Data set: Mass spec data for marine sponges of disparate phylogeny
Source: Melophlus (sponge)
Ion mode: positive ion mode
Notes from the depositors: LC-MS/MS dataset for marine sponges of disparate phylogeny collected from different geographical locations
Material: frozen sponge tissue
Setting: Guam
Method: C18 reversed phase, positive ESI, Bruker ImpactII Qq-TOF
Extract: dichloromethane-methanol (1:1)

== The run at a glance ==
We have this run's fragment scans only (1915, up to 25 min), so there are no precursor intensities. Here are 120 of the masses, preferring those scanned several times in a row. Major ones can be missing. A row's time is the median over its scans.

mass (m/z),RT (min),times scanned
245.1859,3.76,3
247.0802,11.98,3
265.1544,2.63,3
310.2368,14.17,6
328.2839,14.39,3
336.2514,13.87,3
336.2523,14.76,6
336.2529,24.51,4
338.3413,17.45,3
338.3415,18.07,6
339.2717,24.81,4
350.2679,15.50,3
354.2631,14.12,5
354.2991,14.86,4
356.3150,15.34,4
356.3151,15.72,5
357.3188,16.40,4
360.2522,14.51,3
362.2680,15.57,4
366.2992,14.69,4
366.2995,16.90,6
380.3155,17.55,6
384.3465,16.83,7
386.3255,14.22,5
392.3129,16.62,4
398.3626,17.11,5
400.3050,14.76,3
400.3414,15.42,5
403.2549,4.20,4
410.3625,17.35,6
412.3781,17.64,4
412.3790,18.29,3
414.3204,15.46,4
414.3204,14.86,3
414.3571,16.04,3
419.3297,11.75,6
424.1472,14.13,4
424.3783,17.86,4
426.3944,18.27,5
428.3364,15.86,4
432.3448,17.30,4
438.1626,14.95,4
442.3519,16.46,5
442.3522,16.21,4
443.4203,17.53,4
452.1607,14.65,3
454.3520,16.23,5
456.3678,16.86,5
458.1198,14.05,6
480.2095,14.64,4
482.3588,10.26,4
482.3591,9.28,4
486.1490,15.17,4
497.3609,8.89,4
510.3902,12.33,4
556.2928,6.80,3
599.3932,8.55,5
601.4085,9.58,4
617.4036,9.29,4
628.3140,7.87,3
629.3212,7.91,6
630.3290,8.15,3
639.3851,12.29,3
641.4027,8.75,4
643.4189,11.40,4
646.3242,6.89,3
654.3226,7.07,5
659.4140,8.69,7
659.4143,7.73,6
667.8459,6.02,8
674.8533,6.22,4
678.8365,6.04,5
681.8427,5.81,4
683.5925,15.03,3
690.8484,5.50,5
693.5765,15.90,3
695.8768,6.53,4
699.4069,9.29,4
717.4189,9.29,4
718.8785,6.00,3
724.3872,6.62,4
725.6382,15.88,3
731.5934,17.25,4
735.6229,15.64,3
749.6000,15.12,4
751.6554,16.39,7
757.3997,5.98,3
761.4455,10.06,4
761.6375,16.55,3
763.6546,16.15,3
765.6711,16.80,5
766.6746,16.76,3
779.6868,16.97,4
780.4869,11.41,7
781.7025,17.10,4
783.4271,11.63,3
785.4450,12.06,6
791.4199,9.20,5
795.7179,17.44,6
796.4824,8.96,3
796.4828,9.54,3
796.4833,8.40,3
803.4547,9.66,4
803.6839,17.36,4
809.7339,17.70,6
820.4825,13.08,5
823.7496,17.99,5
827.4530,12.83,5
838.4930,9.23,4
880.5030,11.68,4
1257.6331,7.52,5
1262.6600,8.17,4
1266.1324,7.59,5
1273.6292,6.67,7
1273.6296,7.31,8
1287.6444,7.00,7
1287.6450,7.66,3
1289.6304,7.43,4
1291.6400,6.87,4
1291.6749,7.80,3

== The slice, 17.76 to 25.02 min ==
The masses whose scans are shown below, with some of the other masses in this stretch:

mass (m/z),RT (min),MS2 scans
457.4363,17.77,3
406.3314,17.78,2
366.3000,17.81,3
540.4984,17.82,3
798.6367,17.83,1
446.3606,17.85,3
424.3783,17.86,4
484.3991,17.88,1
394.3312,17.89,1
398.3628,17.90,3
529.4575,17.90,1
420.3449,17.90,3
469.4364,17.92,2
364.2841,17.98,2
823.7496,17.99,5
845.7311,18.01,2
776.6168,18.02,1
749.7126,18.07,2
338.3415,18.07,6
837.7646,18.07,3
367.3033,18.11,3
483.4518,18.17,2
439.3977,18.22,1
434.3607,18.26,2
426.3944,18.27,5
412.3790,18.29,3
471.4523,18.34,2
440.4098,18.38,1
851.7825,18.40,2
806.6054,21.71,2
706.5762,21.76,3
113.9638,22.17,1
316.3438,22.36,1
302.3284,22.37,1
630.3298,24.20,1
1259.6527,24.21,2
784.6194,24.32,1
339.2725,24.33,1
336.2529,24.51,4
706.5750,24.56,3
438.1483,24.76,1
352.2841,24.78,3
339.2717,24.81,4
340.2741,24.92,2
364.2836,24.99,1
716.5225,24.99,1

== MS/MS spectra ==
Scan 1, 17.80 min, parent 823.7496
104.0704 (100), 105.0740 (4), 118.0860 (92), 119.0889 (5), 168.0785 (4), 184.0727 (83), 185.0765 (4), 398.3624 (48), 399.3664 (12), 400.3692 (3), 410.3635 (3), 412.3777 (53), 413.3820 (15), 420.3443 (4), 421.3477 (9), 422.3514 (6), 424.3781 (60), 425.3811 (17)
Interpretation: The ion at 412.3777 would be the monomer if this is a proton-bound dimer. Small ions: 118.0860 C5H12NO2+, 104.0704 C4H10NO2+.

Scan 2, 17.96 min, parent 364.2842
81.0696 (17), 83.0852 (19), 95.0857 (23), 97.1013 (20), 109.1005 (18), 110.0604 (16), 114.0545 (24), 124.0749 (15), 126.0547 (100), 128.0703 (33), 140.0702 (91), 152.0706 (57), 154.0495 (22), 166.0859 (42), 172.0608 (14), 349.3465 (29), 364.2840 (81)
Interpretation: Composition C22H38NO3+; not identified further. Estimated probability 0.99.
Peak formulas, by exact mass:
81.0696 = C6H9+
83.0852 = C6H11+
95.0857 = C7H11+
97.1013 = C7H13+
109.1005 = C8H13+
110.0604 = C6H8NO+
114.0545 = C5H8NO2+
124.0749 = C7H10NO+
126.0547 = C6H8NO2+
128.0703 = C6H10NO2+
140.0702 = C7H10NO2+
152.0706 = C8H10NO2+
154.0495 = C7H8NO3+
166.0859 = C9H12NO2+
364.2840 = C22H38NO3+ (precursor)

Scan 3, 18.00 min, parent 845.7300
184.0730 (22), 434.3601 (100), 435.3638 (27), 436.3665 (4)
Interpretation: Ion formula probably C50H98N2NaO6+. This ion alone may not settle the call. Estimated probability 0.62.

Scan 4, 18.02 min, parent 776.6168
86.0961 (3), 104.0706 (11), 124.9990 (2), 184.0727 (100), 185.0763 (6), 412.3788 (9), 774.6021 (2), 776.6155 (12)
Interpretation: PC 35:0, C43H86NO8P, [M+H]+; phosphatidylcholine by its class-specific fragments.
Peak formulas, by exact mass:
104.0706 = C4H10NO2+
184.0727 = C5H15NO4P+
412.3788 = C25H50NO3+
776.6155 = C43H87NO8P+ (precursor)

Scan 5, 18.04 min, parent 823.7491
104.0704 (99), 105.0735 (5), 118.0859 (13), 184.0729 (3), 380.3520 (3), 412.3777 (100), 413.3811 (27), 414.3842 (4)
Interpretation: Ion formula probably C50H99N2O6+. This ion alone may not settle the call. Estimated probability 0.69.
Peak formulas, by exact mass:
104.0704 = C4H10NO2+
118.0859 = C5H12NO2+
412.3777 = C25H50NO3+

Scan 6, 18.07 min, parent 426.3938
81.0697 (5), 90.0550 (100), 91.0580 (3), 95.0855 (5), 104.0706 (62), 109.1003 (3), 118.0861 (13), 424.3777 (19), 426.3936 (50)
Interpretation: Composition C26H52NO3+; not identified further. Estimated probability 0.99.
Peak formulas, by exact mass:
81.0697 = C6H9+
90.0550 = C3H8NO2+
95.0855 = C7H11+
104.0706 = C4H10NO2+
118.0861 = C5H12NO2+
426.3936 = C26H52NO3+ (precursor)

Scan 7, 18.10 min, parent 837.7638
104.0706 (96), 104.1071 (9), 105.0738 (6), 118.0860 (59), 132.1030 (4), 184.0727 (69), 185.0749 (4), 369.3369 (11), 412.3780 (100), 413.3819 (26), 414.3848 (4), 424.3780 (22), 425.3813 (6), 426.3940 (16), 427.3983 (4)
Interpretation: Small ions: 118.0860 C5H12NO2+, 104.1071 C5H14NO+, 104.0706 C4H10NO2+.

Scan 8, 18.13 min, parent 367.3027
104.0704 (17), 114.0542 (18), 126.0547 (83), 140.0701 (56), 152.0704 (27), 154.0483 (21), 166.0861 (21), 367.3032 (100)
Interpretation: Small ions: 152.0704 C8H10NO2+, 126.0547 C6H8NO2+, 114.0542 C5H8NO2+, 104.0704 C4H10NO2+.

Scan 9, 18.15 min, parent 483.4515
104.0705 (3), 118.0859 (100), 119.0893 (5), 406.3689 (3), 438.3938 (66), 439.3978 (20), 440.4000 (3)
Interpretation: Mass differences fit C2H7N to 438.3938. Small ions: 118.0859 C5H12NO2+. Candidate ion formulas, none certain: C29H59N2O3+ 0.41.

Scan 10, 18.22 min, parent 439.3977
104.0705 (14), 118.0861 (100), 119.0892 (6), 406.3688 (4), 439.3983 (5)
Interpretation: Small ions: 118.0861 C5H12NO2+, 104.0705 C4H10NO2+.

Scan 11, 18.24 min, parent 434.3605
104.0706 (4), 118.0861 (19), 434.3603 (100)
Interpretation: Likely formula C25H49NO3 ([M+Na]+, ion C25H49NNaO3+). This ion alone may not settle the call. Estimated probability 0.90.
Peak formulas, by exact mass:
104.0706 = C4H10NO2+
118.0861 = C5H12NO2+
434.3603 = C25H49NNaO3+ (precursor)

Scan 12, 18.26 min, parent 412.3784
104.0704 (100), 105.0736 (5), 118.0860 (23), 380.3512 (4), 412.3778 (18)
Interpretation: Appears at about the same time as scan 11, and the two masses fit one molecule, C25H49NO3, as [M+Na]+ there and [M+H]+ here. The ion is then C25H50NO3+.
Peak formulas, by exact mass:
104.0704 = C4H10NO2+
118.0860 = C5H12NO2+
412.3778 = C25H50NO3+ (precursor)

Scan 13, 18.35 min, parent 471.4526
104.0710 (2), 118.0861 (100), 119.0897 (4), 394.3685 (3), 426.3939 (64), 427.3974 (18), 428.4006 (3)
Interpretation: Mass differences fit C2H7N to 426.3939. Small ions: 118.0861 C5H12NO2+. Candidate ion formulas, none certain: C28H59N2O3+ 0.14.

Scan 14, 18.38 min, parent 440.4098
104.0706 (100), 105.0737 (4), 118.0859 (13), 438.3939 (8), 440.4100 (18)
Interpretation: Likely formula C27H53NO3 ([M+H]+, ion C27H54NO3+). Estimated probability 0.74.
Peak formulas, by exact mass:
104.0706 = C4H10NO2+
118.0859 = C5H12NO2+
440.4100 = C27H54NO3+ (precursor)

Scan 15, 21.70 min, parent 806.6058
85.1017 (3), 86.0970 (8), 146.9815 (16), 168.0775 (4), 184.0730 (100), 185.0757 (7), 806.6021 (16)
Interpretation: Likely formula C47H84NO7P ([M+H]+, ion C47H85NO7P+). Estimated probability 0.96. Class: Glycerophospholipids.
Peak formulas, by exact mass:
86.0970 = C5H12N+
184.0730 = C5H15NO4P+
806.6021 = C47H85NO7P+ (precursor)

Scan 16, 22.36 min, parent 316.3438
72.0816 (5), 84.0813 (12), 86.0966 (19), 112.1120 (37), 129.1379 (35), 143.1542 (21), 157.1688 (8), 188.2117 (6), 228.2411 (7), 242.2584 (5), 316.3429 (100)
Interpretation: Small ions: 157.1688 C9H21N2+, 143.1542 C8H19N2+, 129.1379 C7H17N2+, 112.1120 C7H14N+, 86.0966 C5H12N+, 84.0813 C5H10N+.

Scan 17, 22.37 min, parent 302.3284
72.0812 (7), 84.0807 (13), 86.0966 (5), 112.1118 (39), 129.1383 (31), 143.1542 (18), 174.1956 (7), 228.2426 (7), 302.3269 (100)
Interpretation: Small ions: 174.1956 C9H24N3+, 143.1542 C8H19N2+, 129.1383 C7H17N2+, 86.0966 C5H12N+, 84.0807 C5H10N+, 72.0812 C4H10N+.

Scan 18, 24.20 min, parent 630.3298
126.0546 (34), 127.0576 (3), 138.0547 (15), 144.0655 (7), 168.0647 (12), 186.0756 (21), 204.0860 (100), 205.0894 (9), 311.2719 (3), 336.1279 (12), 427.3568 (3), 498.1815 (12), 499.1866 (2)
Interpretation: Small ions: 144.0655 C6H10NO3+, 138.0547 C7H8NO2+, 126.0546 C6H8NO2+. Candidate ion formulas, none certain: C31H52NO10S+ 0.15.

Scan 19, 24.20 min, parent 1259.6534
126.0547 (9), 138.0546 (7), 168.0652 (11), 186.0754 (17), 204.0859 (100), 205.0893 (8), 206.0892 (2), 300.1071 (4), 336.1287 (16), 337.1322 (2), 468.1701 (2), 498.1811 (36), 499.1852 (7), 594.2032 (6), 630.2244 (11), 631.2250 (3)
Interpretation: Level 2: Sarasinoside B1 | C61H98N2O25 | [M+H]+ | CC(=O)NC1C(OC2COC(OC3CCC4(C)C5=C(CCC4C3(C)C)C3CCC(C(C)CC(=O)C=C(C)C)C3(C)CC5)C(OC3OC(COC4OCC(O)C(O)C4OC4OC(CO)C(O)C(O)C4O)C(O)C(O)C3NC(C)=O)C2O)OC(CO)C(O)C1O A positional isomer or stereoisomer could give the same spectrum.
Peak formulas, by exact mass:
126.0547 = C6H8NO2+
138.0546 = C7H8NO2+
168.0652 = C8H10NO3+
186.0754 = C8H12NO4+
204.0859 = C8H14NO5+
300.1071 = C13H18NO7+
336.1287 = C13H22NO9+
468.1701 = C18H30NO13+

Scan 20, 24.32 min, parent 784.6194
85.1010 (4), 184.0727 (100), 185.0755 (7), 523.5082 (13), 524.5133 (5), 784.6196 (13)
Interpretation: Ion formula probably C45H87NO7P+. Estimated probability 0.79.
Peak formulas, by exact mass:
184.0727 = C5H15NO4P+
523.5082 = C34H67O3+
784.6196 = C45H87NO7P+ (precursor)

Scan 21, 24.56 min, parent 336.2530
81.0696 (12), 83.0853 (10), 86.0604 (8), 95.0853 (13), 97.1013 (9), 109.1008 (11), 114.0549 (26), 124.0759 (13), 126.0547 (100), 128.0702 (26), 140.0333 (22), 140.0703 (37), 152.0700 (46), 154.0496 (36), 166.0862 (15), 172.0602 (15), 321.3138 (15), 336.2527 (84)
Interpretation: Level 3: related to the [M+H]+ ion of a known compound, CCCCCCCCCCCCCC(=O)c1c(O)c(C)n(C)c1O, with -H2 (-2.0157 Da). Ion C20H34NO3+, neutral C20H33NO3. The formula is firmer than the structure.
Peak formulas, by exact mass:
81.0696 = C6H9+
83.0853 = C6H11+
86.0604 = C4H8NO+
95.0853 = C7H11+
97.1013 = C7H13+
109.1008 = C8H13+
114.0549 = C5H8NO2+
124.0759 = C7H10NO+
126.0547 = C6H8NO2+
128.0702 = C6H10NO2+
140.0333 = C6H6NO3+
140.0703 = C7H10NO2+
152.0700 = C8H10NO2+
154.0496 = C7H8NO3+
166.0862 = C9H12NO2+
336.2527 = C20H34NO3+ (precursor)

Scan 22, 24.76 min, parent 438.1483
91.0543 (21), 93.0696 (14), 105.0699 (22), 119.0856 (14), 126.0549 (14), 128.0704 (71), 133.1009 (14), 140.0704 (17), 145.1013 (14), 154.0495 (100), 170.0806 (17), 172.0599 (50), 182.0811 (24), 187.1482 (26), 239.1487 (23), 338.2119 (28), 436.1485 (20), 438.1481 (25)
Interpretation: Small ions: 154.0495 C7H8NO3+, 145.1013 C11H13+, 140.0704 C7H10NO2+, 133.1009 C10H13+, 128.0704 C6H10NO2+, 126.0549 C6H8NO2+, 119.0856 C9H11+, 105.0699 C8H9+, 93.0696 C7H9+, 91.0543 C7H7+. Candidate ion formulas, none certain: C19H24N3O9+ 0.30.

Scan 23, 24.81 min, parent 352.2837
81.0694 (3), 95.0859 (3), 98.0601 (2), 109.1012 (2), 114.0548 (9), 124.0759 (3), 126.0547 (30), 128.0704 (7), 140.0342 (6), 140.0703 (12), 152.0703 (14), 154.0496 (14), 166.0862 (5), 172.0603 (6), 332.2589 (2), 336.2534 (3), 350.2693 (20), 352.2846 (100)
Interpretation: Likely formula C21H37NO3 ([M+H]+, ion C21H38NO3+). Estimated probability 0.96.
Peak formulas, by exact mass:
81.0694 = C6H9+
95.0859 = C7H11+
98.0601 = C5H8NO+
109.1012 = C8H13+
114.0548 = C5H8NO2+
124.0759 = C7H10NO+
126.0547 = C6H8NO2+
128.0704 = C6H10NO2+
140.0342 = C6H6NO3+
140.0703 = C7H10NO2+
152.0703 = C8H10NO2+
154.0496 = C7H8NO3+
166.0862 = C9H12NO2+
336.2534 = C20H34NO3+ (CH4 lost)
352.2846 = C21H38NO3+ (precursor)

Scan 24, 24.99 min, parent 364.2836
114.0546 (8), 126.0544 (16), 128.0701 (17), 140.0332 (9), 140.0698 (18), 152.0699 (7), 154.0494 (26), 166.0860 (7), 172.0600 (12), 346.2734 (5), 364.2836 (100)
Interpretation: Ion formula probably C22H38NO3+. Estimated probability 0.86.
Peak formulas, by exact mass:
114.0546 = C5H8NO2+
126.0544 = C6H8NO2+
128.0701 = C6H10NO2+
140.0332 = C6H6NO3+
140.0698 = C7H10NO2+
152.0699 = C8H10NO2+
154.0494 = C7H8NO3+
166.0860 = C9H12NO2+
346.2734 = C22H36NO2+ (H2O lost)
364.2836 = C22H38NO3+ (precursor)

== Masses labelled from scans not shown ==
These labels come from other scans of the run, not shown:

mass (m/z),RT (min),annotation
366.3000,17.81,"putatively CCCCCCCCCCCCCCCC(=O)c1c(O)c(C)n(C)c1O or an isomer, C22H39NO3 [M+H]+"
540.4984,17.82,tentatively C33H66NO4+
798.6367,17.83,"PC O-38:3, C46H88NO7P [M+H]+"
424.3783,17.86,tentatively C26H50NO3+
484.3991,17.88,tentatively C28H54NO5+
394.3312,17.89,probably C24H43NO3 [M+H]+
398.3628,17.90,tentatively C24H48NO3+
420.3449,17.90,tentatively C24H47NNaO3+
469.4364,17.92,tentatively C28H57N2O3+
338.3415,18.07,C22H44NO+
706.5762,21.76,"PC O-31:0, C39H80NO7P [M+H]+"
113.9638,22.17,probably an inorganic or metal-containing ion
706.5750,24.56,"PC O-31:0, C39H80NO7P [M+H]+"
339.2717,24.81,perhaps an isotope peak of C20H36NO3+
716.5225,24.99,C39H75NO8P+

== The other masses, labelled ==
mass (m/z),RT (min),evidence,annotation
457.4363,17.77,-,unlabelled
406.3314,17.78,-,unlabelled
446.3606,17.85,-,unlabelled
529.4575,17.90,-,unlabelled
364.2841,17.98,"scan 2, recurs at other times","C22H38NO3+ (perhaps background, or a peak's tail)"
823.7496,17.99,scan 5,tentatively C50H99N2O6+
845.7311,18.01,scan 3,tentatively C50H98N2NaO6+
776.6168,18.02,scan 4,"PC 35:0, C43H86NO8P [M+H]+"
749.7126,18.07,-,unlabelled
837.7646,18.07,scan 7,unlabelled
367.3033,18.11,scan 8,unlabelled
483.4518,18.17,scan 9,unlabelled
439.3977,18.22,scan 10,unlabelled
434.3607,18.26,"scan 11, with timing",probably [M+Na]+ of the molecule that gives 412.3790 (C25H49NO3)
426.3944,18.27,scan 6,C26H52NO3+
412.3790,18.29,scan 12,probably C25H49NO3 [M+H]+
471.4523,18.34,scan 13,unlabelled
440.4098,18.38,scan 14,probably C27H53NO3 [M+H]+
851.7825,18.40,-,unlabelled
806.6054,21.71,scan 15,probably C47H84NO7P [M+H]+
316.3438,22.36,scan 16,unlabelled
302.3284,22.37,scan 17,unlabelled
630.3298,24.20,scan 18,unlabelled
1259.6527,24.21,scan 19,"putatively Sarasinoside B1 or an isomer, C61H98N2O25 [M+H]+"
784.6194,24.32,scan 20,tentatively C45H87NO7P+
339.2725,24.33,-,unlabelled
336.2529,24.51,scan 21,probably C20H33NO3 [M+H]+
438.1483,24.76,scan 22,unlabelled
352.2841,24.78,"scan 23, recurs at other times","probably C21H37NO3 [M+H]+ (perhaps background, or a peak's tail)"
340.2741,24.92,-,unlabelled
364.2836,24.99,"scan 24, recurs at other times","tentatively C22H38NO3+ (perhaps background, or a peak's tail)"

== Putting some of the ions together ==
- At 18.29 min, 2 masses probably come from one molecule, C25H49NO3: 412.3790 [M+H]+ and 434.3607 [M+Na]+.